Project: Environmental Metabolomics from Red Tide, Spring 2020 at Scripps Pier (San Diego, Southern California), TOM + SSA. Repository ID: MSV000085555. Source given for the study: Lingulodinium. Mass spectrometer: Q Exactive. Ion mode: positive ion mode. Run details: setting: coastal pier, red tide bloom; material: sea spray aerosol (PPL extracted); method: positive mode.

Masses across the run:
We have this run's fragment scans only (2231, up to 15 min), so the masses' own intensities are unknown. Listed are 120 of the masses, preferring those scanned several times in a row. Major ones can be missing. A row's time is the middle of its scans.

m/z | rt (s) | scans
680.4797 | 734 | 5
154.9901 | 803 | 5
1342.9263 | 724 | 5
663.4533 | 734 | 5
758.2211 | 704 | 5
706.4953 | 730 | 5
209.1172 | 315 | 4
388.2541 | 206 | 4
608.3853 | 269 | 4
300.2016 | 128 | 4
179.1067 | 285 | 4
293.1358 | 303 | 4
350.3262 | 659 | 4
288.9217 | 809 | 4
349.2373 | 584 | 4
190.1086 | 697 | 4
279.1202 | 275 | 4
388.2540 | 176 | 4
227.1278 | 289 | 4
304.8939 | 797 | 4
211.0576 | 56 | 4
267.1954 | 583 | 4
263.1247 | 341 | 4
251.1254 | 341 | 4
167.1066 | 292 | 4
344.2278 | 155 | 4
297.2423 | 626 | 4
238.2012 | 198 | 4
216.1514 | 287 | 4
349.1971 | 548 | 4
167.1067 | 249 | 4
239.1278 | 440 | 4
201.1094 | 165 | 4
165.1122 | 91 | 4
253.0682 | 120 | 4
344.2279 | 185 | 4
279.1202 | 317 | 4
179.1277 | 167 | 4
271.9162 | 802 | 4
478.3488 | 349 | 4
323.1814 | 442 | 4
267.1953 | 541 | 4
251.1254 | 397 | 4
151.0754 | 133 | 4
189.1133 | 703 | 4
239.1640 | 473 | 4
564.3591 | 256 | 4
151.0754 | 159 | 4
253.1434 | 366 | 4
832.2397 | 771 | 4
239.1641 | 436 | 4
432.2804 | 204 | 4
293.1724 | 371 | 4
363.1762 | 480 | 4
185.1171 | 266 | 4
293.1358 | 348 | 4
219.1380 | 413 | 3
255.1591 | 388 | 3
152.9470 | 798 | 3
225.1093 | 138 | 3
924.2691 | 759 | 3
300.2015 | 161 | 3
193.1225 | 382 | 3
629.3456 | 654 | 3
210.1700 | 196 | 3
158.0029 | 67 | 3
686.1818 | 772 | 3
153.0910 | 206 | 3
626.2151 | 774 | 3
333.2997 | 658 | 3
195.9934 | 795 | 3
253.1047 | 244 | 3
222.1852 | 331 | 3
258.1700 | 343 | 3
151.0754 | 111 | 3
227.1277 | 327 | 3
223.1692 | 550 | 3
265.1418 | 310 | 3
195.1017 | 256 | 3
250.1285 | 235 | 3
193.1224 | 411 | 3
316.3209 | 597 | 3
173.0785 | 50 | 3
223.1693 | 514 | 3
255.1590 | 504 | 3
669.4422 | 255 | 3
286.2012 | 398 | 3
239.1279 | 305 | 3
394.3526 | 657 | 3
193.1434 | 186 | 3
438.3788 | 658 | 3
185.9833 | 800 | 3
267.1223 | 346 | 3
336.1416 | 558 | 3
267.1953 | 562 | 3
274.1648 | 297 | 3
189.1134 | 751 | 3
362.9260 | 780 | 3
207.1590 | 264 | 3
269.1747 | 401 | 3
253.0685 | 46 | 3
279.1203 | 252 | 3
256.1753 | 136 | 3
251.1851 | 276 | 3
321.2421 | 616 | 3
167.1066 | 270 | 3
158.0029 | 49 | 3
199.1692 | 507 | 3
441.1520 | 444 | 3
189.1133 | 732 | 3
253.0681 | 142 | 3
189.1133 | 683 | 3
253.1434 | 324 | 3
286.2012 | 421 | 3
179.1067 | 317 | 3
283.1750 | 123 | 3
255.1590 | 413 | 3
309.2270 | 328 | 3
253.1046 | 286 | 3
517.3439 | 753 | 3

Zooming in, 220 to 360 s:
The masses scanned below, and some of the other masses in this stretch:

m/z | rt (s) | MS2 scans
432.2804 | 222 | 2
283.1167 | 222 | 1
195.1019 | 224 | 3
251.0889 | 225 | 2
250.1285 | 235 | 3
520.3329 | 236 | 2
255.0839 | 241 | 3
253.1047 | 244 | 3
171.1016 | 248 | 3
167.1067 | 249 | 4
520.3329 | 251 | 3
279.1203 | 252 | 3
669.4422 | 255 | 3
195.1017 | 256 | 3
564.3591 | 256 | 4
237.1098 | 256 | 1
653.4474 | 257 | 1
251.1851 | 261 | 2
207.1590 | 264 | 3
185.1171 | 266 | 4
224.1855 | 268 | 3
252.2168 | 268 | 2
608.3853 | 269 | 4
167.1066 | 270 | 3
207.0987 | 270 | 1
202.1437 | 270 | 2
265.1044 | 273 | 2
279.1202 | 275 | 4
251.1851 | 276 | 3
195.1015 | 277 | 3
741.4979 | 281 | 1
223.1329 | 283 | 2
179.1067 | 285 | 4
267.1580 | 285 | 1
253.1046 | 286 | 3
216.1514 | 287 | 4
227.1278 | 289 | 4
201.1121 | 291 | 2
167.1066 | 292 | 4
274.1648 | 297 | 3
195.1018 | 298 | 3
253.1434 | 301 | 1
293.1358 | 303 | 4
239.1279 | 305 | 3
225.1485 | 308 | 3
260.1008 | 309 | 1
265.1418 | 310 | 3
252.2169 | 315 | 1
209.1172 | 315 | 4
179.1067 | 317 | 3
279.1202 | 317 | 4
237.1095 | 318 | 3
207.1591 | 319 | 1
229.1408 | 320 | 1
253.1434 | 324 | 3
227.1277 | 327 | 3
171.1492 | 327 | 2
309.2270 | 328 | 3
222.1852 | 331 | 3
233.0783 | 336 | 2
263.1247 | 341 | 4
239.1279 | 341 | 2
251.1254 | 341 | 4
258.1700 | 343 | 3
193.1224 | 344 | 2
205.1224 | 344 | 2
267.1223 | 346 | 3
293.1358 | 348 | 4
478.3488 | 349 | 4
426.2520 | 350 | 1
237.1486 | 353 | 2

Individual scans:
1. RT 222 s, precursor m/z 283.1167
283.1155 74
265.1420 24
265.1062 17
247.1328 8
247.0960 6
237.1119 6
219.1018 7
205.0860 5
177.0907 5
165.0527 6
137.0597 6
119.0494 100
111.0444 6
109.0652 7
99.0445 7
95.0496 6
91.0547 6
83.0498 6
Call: Losses from the precursor: H2O to 265.1062. Candidate ion formulas, none certain: C14H19O6+ 0.74. The first would be C14H18O6 as [M+H]+. Assuming C14H19O6+: fragments: 247.0960 C14H15O4+, 237.1119 C13H17O4+, 219.1018 C13H15O3+, 205.0860 C12H13O3+, 177.0907 C11H13O2+, 137.0597 C8H9O2+, 119.0494 C8H7O+, 111.0444 C6H7O2+, 109.0652 C7H9O+, 99.0445 C5H7O2+, 95.0496 C6H7O+, 91.0547 C7H7+, 83.0498 C5H7O+.

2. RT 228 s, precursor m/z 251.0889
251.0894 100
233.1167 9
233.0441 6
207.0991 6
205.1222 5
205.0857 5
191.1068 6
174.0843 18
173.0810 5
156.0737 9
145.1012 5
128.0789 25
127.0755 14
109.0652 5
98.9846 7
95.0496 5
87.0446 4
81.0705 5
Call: Ion formula probably C11H16NaO5+. Confidence 0.61.
Assigned peaks: 81.0705 C6H9+ (loss of C5H7NaO5); 87.0446 C4H7O2+ (loss of C7H9NaO3); 95.0496 C6H7O+ (loss of C5H9NaO4); 109.0652 C7H9O+ (loss of C4H7NaO4); 127.0755 C7H11O2+ (loss of C4H5NaO3); 173.0810 C8H13O4+ (loss of C3H3NaO); 207.0991 C10H16NaO3+ (loss of CO2); 251.0894 C11H16NaO5+ (precursor)

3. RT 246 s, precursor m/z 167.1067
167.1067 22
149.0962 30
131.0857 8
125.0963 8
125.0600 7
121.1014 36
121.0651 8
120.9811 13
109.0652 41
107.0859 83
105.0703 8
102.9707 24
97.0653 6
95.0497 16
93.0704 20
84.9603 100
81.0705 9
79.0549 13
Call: Ion formula C10H15O2+; adduct and structure open. May be an in-source fragment. Confidence 0.99.
Assigned peaks: 79.0549 C6H7+ (loss of C4H8O2); 81.0705 C6H9+ (loss of C4H6O2); 93.0704 C7H9+ (loss of C3H6O2); 95.0497 C6H7O+ (loss of C4H8O); 97.0653 C6H9O+ (loss of C4H6O); 105.0703 C8H9+ (loss of C2H6O2); 107.0859 C8H11+ (loss of C2H4O2); 109.0652 C7H9O+ (loss of C3H6O); 121.0651 C8H9O+ (loss of C2H6O); 125.0600 C7H9O2+ (loss of C3H6); 125.0963 C8H13O+ (loss of C2H2O); 131.0857 C10H11+ (loss of 2 H2O); 149.0962 C10H13O+ (loss of H2O); 167.1067 C10H15O2+ (precursor)

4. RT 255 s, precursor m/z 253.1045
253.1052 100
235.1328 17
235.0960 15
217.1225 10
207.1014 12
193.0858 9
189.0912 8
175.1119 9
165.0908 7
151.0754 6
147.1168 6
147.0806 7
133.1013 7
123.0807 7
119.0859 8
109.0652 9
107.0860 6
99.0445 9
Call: Ion formula C11H18NaO5+; adduct and structure open. Another ion of the same compound would help confirm this. Confidence 0.98.
Assigned peaks: 99.0445 C5H7O2+ (loss of C6H11NaO3); 107.0860 C8H11+ (loss of C3H7NaO5); 109.0652 C7H9O+ (loss of C4H9NaO4); 119.0859 C9H11+; 147.0806 C10H11O+; 151.0754 C9H11O2+; 165.0908 C10H13O2+; 193.0858 C11H13O3+; 253.1052 C11H18NaO5+ (precursor)

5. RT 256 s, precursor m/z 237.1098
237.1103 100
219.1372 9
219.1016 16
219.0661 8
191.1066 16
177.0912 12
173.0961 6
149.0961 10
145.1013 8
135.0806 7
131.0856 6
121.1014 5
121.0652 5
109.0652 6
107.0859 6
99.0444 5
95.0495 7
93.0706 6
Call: Ion formula probably C11H18NaO4+. Confidence 0.55.
Assigned peaks: 93.0706 C7H9+ (loss of C4H9NaO4); 95.0495 C6H7O+ (loss of C5H11NaO3); 99.0444 C5H7O2+ (loss of C6H11NaO2); 107.0859 C8H11+ (loss of C3H7NaO4); 109.0652 C7H9O+ (loss of C4H9NaO3); 121.0652 C8H9O+; 131.0856 C10H11+; 145.1013 C11H13+; 149.0961 C10H13O+; 177.0912 C11H13O2+; 237.1103 C11H18NaO4+ (precursor)

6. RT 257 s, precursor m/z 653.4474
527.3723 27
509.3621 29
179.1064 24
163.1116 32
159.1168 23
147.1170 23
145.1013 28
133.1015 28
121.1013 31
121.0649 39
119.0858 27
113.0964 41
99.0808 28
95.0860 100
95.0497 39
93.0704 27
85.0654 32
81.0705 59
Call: By mass alone: 163.1116 C11H15O+, 159.1168 C12H15+, 147.1170 C11H15+, 145.1013 C11H13+, 121.0649 C8H9O+, 119.0858 C9H11+, 113.0964 C7H13O+, 99.0808 C6H11O+, 95.0860 C7H11+, 95.0497 C6H7O+, 93.0704 C7H9+, 85.0654 C5H9O+, 81.0705 C6H9+. Candidate ion formulas, none certain: C34H61N4O8+ 0.09.

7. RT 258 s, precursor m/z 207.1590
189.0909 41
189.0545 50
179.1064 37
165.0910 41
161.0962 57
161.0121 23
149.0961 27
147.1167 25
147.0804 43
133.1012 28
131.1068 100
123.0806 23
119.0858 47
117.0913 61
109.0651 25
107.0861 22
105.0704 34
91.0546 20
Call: Ion C10H23O4+, likely [M+H]+ of C10H22O4; structure open.

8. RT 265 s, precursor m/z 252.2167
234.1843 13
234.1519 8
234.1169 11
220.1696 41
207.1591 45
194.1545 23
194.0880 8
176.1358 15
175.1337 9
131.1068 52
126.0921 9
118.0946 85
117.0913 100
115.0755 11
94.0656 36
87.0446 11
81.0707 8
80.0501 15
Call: Ion formula probably C12H30NO4+. This scan alone may not settle the call. Confidence 0.87.
Assigned peaks: 81.0707 C6H9+; 87.0446 C4H7O2+; 115.0755 C6H11O2+; 117.0913 C6H13O2+; 131.1068 C7H15O2+; 175.1337 C9H19O3+; 207.1591 C10H23O4+ (loss of C2H7N)

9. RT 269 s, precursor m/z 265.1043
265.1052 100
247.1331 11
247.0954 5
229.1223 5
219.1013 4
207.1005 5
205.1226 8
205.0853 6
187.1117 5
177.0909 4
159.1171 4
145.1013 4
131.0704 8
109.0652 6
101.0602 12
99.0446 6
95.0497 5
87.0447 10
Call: Ion C12H18NaO5+, likely [M+Na]+ of C12H18O5; structure open. Confidence 0.90.
Assigned peaks: 87.0447 C4H7O2+ (loss of C8H11NaO3); 95.0497 C6H7O+ (loss of C6H11NaO4); 99.0446 C5H7O2+ (loss of C7H11NaO3); 101.0602 C5H9O2+ (loss of C7H9NaO3); 109.0652 C7H9O+ (loss of C5H9NaO4); 131.0704 C6H11O3+ (loss of C6H7NaO2); 145.1013 C11H13+; 177.0909 C11H13O2+; 207.1005 C10H16NaO3+ (loss of C2H2O2); 247.0954 C12H16NaO4+ (loss of H2O); 265.1052 C12H18NaO5+ (precursor)

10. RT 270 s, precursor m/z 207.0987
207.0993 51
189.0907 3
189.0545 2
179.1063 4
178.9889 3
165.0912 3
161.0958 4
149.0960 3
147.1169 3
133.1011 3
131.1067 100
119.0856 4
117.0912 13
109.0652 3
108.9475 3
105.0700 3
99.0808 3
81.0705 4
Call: Ion formula probably C10H16NaO3+. Another ion of the same compound would help confirm this. Confidence 0.53.
Assigned peaks: 81.0705 C6H9+ (loss of C4H7NaO3); 117.0912 C6H13O2+ (loss of C4H3NaO); 131.1067 C7H15O2+ (loss of C3HNaO); 207.0993 C10H16NaO3+ (precursor)

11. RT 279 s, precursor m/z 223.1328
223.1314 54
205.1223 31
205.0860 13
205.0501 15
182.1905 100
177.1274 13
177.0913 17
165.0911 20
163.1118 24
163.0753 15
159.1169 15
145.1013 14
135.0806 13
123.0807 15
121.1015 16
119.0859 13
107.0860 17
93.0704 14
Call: Losses from the precursor: H2O to 205.1223, C2H6O to 177.0913, C2H4O2 to 163.1118, CH2O2 + H2O to 159.1169. By mass alone: 163.1118 C11H15O+, 159.1169 C12H15+, 145.1013 C11H13+, 119.0859 C9H11+, 107.0860 C8H11+, 93.0704 C7H9+.

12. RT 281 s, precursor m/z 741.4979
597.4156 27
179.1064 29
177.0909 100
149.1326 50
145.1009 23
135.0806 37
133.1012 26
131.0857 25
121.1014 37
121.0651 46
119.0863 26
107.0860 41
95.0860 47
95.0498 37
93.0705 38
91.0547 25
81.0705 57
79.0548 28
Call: By mass alone: 149.1326 C11H17+, 131.0857 C10H11+, 121.0651 C8H9O+, 119.0863 C9H11+, 107.0860 C8H11+, 95.0860 C7H11+, 95.0498 C6H7O+, 93.0705 C7H9+, 91.0547 C7H7+, 81.0705 C6H9+, 79.0548 C6H7+. Often a marker: 91.0547 (benzyl or tropylium); isomers are possible.

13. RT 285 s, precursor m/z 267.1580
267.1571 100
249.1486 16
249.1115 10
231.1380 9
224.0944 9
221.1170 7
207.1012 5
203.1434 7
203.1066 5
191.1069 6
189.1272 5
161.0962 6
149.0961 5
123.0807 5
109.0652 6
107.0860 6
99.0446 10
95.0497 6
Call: Losses from the precursor: H2O to 249.1486, 2 H2O to 231.1380, C2H6O to 221.1170, CH2O2 + H2O to 203.1434. By mass alone: 149.0961 C10H13O+, 109.0652 C7H9O+, 107.0860 C8H11+, 99.0446 C5H7O2+, 95.0497 C6H7O+.

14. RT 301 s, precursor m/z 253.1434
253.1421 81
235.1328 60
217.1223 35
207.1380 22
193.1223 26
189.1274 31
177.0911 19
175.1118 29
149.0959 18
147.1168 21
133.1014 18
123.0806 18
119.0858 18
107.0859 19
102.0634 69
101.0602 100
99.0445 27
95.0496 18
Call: Losses from the precursor: H2O to 235.1328, 2 H2O to 217.1223, C2H4O2 to 193.1223, CH2O2 + H2O to 189.1274. By mass alone: 149.0959 C10H13O+, 147.1168 C11H15+, 119.0858 C9H11+, 107.0859 C8H11+, 101.0602 C5H9O2+, 99.0445 C5H7O2+, 95.0496 C6H7O+.

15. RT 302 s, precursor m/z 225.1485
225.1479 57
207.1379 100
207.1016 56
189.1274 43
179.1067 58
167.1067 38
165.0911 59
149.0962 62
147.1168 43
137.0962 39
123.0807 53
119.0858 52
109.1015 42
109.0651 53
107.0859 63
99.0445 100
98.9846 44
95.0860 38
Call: Ion C13H21O3+, likely [M+H]+ of C13H20O3; structure open. Confidence 0.88.
Assigned peaks: 95.0860 C7H11+ (loss of C6H10O3); 99.0445 C5H7O2+ (loss of C8H14O); 107.0859 C8H11+ (loss of C5H10O3); 109.0651 C7H9O+ (loss of C6H12O2); 109.1015 C8H13+ (loss of C5H8O3); 119.0858 C9H11+ (loss of C4H10O3); 137.0962 C9H13O+ (loss of C4H8O2); 147.1168 C11H15+ (loss of C2H6O3); 149.0962 C10H13O+ (loss of C3H8O2); 165.0911 C10H13O2+ (loss of C3H8O); 167.1067 C10H15O2+ (loss of C3H6O); 179.1067 C11H15O2+ (loss of C2H6O); 189.1274 C13H17O+ (loss of 2 H2O); 207.1379 C13H19O2+ (loss of H2O); 225.1479 C13H21O3+ (precursor)

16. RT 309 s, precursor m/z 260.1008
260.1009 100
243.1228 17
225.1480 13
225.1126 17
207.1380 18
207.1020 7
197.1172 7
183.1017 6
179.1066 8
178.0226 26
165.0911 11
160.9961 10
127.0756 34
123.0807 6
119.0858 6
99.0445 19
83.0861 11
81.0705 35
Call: By mass alone: 127.0756 C7H11O2+, 99.0445 C5H7O2+, 83.0861 C6H11+, 81.0705 C6H9+.

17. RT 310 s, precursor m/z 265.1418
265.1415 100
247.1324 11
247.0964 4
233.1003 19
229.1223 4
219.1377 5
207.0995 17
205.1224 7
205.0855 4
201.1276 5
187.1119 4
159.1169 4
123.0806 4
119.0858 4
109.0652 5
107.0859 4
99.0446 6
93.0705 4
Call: Losses from the precursor: H2O to 247.1324, 2 H2O to 229.1223, CH2O2 to 219.1377, C2H4O2 to 205.1224. By mass alone: 159.1169 C12H15+, 119.0858 C9H11+, 109.0652 C7H9O+, 107.0859 C8H11+, 99.0446 C5H7O2+, 93.0705 C7H9+.

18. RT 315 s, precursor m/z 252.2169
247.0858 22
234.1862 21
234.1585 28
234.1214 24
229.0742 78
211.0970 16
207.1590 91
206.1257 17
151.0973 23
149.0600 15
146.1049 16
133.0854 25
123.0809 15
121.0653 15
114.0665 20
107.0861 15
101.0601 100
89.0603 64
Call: Ion formula probably C12H30NO4+. Confidence 0.56.
Assigned peaks: 89.0603 C4H9O2+; 101.0601 C5H9O2+; 107.0861 C8H11+; 151.0973 C6H15O4+ (loss of C6H15N); 207.1590 C10H23O4+ (loss of C2H7N)

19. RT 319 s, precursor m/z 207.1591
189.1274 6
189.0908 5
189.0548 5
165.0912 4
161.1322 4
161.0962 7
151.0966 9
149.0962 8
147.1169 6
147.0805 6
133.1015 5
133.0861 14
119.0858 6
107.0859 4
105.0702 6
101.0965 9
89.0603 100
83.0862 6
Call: Likely Triethylene glycol monobutyl ether, CCCCOCCOCCOCCO or a close isomer (C10H22O4, [M+H]+). Confidence 0.73. Class: Organooxygen compounds.
Possible structures for C10H22O4 [M+H]+ (probability): Triethylene glycol monobutyl ether, CCCCOCCOCCOCCO 0.27; other 0.73
Assigned peaks: 83.0862 C6H11+; 89.0603 C4H9O2+ (loss of C6H14O2); 101.0965 C6H13O+ (loss of C4H10O3); 105.0702 C8H9+; 107.0859 C8H11+; 119.0858 C9H11+; 151.0966 C6H15O4+ (loss of C4H8)

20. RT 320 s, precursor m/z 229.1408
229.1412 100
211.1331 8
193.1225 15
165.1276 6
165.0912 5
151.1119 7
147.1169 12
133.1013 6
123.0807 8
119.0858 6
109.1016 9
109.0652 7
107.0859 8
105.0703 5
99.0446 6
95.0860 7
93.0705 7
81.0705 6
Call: Appears at about the same time as scan 19, and together they fit one molecule, C10H22O4, as [M+H]+ there and [M+Na]+ here. The ion is then C10H22NaO4+.
Assigned peaks: 81.0705 C6H9+; 93.0705 C7H9+; 95.0860 C7H11+; 99.0446 C5H7O2+; 105.0703 C8H9+; 107.0859 C8H11+; 109.0652 C7H9O+; 109.1016 C8H13+; 119.0858 C9H11+; 151.1119 C10H15O+; 229.1412 C10H22NaO4+ (precursor)

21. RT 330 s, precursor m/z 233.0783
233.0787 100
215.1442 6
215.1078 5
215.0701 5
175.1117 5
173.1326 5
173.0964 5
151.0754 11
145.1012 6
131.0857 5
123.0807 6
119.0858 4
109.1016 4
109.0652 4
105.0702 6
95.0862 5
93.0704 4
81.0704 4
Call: [M+Na]+ of C11H14O4; best candidate, uncertain: 2-(2-Hydroxyethoxy)ethyl benzoate, O=C(OCCOCCO)c1ccccc1. Confidence 0.51. Class: Benzene and substituted derivatives. Another ion of the same compound would help confirm this.
Assigned peaks: 81.0704 C6H9+ (loss of C5H5NaO4); 93.0704 C7H9+ (loss of C4H5NaO4); 95.0862 C7H11+ (loss of C4H3NaO4); 105.0702 C8H9+ (loss of C3H5NaO4); 109.0652 C7H9O+ (loss of C4H5NaO3); 109.1016 C8H13+ (loss of C3HNaO4); 119.0858 C9H11+ (loss of C2H3NaO4); 131.0857 C10H11+ (loss of CH3NaO4); 151.0754 C9H11O2+ (loss of C2H3NaO2); 233.0787 C11H14NaO4+ (precursor)

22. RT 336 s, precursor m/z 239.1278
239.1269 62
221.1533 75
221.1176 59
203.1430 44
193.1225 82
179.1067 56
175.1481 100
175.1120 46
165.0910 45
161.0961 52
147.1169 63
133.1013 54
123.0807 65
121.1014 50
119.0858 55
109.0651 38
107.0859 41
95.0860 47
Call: Ion formula C13H19O4+; adduct and structure open. Confidence 0.99.
Assigned peaks: 95.0860 C7H11+ (loss of C6H8O4); 107.0859 C8H11+ (loss of C5H8O4); 109.0651 C7H9O+ (loss of C6H10O3); 119.0858 C9H11+ (loss of C4H8O4); 147.1169 C11H15+ (loss of C2H4O4); 161.0961 C11H13O+ (loss of C2H6O3); 165.0910 C10H13O2+ (loss of C3H6O2); 175.1120 C12H15O+ (loss of CH2O2 + H2O); 179.1067 C11H15O2+ (loss of C2H4O2); 193.1225 C12H17O2+ (loss of CH2O2); 221.1176 C13H17O3+ (loss of H2O); 239.1269 C13H19O4+ (precursor)

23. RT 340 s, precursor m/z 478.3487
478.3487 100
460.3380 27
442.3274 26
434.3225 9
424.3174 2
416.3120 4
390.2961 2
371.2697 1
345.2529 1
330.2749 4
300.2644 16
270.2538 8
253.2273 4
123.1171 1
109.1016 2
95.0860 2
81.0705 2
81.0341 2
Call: By mass alone: 109.1016 C8H13+, 95.0860 C7H11+, 81.0705 C6H9+, 81.0341 C5H5O+. Candidate ion formulas, none certain: C23H48N3O7+ 0.29.

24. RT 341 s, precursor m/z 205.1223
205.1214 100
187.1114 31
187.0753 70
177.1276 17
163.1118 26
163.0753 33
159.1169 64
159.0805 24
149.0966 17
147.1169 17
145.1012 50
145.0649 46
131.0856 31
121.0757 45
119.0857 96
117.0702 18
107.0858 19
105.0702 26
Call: Ion formula C13H17O2+; adduct and structure open. Confidence 1.00.
Assigned peaks: 105.0702 C8H9+ (loss of C5H8O2); 107.0858 C8H11+ (loss of C5H6O2); 117.0702 C9H9+ (loss of C4H8O2); 119.0857 C9H11+ (loss of C4H6O2); 131.0856 C10H11+ (loss of C3H6O2); 145.0649 C10H9O+ (loss of C3H8O); 145.1012 C11H13+ (loss of C2H4O2); 147.1169 C11H15+ (loss of C2H2O2); 149.0966 C10H13O+ (loss of C3H4O); 159.0805 C11H11O+ (loss of C2H6O); 159.1169 C12H15+ (loss of CH2O2); 163.0753 C10H11O2+ (loss of C3H6); 163.1118 C11H15O+ (loss of C2H2O); 177.1276 C12H17O+ (loss of CO); 187.1114 C13H15O+ (loss of H2O); 205.1214 C13H17O2+ (precursor)

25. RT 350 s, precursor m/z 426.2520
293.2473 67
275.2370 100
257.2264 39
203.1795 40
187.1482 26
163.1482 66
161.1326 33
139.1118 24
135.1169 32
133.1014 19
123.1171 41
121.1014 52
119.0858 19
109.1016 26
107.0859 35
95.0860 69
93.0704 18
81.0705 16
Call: By mass alone: 163.1482 C12H19+, 161.1326 C12H17+, 139.1118 C9H15O+, 135.1169 C10H15+, 123.1171 C9H15+, 119.0858 C9H11+, 109.1016 C8H13+, 107.0859 C8H11+, 95.0860 C7H11+, 93.0704 C7H9+, 81.0705 C6H9+.

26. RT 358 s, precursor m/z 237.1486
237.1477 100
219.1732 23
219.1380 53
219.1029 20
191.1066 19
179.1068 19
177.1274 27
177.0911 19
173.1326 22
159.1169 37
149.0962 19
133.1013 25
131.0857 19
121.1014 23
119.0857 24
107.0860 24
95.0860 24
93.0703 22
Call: Ion C14H21O3+, likely [M+H]+ of C14H20O3; structure open. Confidence 0.87.
Assigned peaks: 93.0703 C7H9+ (loss of C7H12O3); 95.0860 C7H11+ (loss of C7H10O3); 107.0860 C8H11+ (loss of C6H10O3); 119.0857 C9H11+ (loss of C5H10O3); 131.0857 C10H11+ (loss of C4H10O3); 149.0962 C10H13O+ (loss of C4H8O2); 159.1169 C12H15+ (loss of C2H6O3); 173.1326 C13H17+ (loss of CH2O2 + H2O); 177.0911 C11H13O2+ (loss of C3H8O); 177.1274 C12H17O+ (loss of C2H4O2); 179.1068 C11H15O2+ (loss of C3H6O); 191.1066 C12H15O2+ (loss of C2H6O); 219.1380 C14H19O2+ (loss of H2O); 237.1477 C14H21O3+ (precursor)

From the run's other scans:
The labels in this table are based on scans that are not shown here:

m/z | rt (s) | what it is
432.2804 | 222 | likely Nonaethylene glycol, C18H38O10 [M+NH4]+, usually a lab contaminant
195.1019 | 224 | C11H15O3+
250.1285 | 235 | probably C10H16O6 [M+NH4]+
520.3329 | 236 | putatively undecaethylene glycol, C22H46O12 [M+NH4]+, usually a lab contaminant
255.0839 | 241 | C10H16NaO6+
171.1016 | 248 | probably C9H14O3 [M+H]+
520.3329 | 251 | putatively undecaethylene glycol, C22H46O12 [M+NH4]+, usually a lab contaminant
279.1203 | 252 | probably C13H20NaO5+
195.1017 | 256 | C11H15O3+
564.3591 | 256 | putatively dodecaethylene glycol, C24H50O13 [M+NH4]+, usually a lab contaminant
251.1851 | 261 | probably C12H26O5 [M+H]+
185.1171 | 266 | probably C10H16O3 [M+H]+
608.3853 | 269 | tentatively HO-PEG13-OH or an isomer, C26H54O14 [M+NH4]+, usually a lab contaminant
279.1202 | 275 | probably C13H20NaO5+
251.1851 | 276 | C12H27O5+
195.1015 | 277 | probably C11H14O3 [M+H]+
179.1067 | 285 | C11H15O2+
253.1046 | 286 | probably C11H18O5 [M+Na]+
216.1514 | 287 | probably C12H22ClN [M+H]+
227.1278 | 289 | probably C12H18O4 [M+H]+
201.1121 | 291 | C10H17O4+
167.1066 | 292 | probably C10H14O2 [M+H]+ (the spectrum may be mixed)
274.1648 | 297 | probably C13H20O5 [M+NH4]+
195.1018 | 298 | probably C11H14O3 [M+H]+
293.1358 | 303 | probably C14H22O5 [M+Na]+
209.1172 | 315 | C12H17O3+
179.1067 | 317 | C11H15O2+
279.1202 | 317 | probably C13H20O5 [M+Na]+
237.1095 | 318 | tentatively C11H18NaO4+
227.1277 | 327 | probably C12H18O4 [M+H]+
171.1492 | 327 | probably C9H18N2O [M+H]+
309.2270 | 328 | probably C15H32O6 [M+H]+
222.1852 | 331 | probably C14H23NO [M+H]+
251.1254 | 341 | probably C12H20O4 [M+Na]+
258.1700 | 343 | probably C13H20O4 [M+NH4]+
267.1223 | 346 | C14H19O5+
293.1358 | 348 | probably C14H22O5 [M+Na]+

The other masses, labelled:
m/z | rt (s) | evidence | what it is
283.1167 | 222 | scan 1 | unlabelled
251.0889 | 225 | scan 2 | tentatively C11H16NaO5+
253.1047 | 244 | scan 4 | probably C11H18NaO5+
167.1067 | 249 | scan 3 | C10H15O2+
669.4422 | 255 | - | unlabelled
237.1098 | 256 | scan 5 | tentatively C11H18NaO4+
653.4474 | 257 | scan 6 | unlabelled
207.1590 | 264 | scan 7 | probably C10H22O4 [M+H]+
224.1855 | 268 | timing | probably [M+NH4]+ of the molecule that gives 207.1590 (C10H22O4)
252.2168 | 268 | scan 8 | tentatively C12H30NO4+
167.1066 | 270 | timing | probably [M+H-H2O]+ of the molecule that gives 185.1171 (C10H16O3)
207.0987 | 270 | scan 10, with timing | probably [M+Na]+ of the molecule that gives 185.1171 (C10H16O3)
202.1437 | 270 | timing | probably [M+NH4]+ of the molecule that gives 185.1171 (C10H16O3)
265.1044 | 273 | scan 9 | probably C12H18O5 [M+Na]+
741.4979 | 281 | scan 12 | unlabelled
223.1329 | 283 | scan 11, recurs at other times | unlabelled (perhaps background, or a peak's tail)
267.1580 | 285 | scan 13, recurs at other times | unlabelled (perhaps background, or a peak's tail)
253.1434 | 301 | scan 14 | unlabelled
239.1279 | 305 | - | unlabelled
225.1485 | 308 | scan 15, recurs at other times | probably C13H20O3 [M+H]+ (perhaps background, or a peak's tail)
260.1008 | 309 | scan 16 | unlabelled
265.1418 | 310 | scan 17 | unlabelled
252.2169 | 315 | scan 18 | tentatively C12H30NO4+
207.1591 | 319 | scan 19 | likely Triethylene glycol monobutyl ether or an isomer, C10H22O4 [M+H]+, usually a lab contaminant
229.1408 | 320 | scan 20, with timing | probably [M+Na]+ of the molecule that gives 207.1591 (likely Triethylene glycol monobutyl ether or an isomer), usually a lab contaminant
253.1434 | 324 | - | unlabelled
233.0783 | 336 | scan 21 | tentatively 2-(2-Hydroxyethoxy)ethyl benzoate, C11H14O4 [M+Na]+, usually a lab contaminant
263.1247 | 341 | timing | probably [M+Na]+ of the molecule that gives 258.1700 (C13H20O4)
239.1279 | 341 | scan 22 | C13H19O4+
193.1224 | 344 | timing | probably [M+H-2H2O]+ of the molecule that gives 251.1254 (C12H20O4)
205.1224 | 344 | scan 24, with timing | probably [M+H-2H2O]+ of the molecule that gives 258.1700 (C13H20O4)
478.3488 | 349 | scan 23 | unlabelled
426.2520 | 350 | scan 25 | unlabelled
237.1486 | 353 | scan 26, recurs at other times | probably C14H20O3 [M+H]+ (perhaps background, or a peak's tail)

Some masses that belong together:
- At 264 s, 2 masses probably come from one molecule, C10H22O4: 207.1590 [M+H]+ and 224.1855 [M+NH4]+.
- At 266 s, 4 masses probably come from one molecule, C10H16O3: 185.1171 [M+H]+, 207.0987 [M+Na]+, 202.1437 [M+NH4]+ and 167.1066 [M+H-H2O]+.
- At 319 s, 2 masses probably come from one molecule, likely Triethylene glycol monobutyl ether or an isomer (C10H22O4), usually a lab contaminant: 207.1591 [M+H]+ and 229.1408 [M+Na]+.
- At 341 s, 2 masses probably come from one molecule, C12H20O4: 251.1254 [M+Na]+ and 193.1224 [M+H-2H2O]+.
- At 343 s, 3 masses probably come from one molecule, C13H20O4: 258.1700 [M+NH4]+, 263.1247 [M+Na]+ and 205.1224 [M+H-2H2O]+.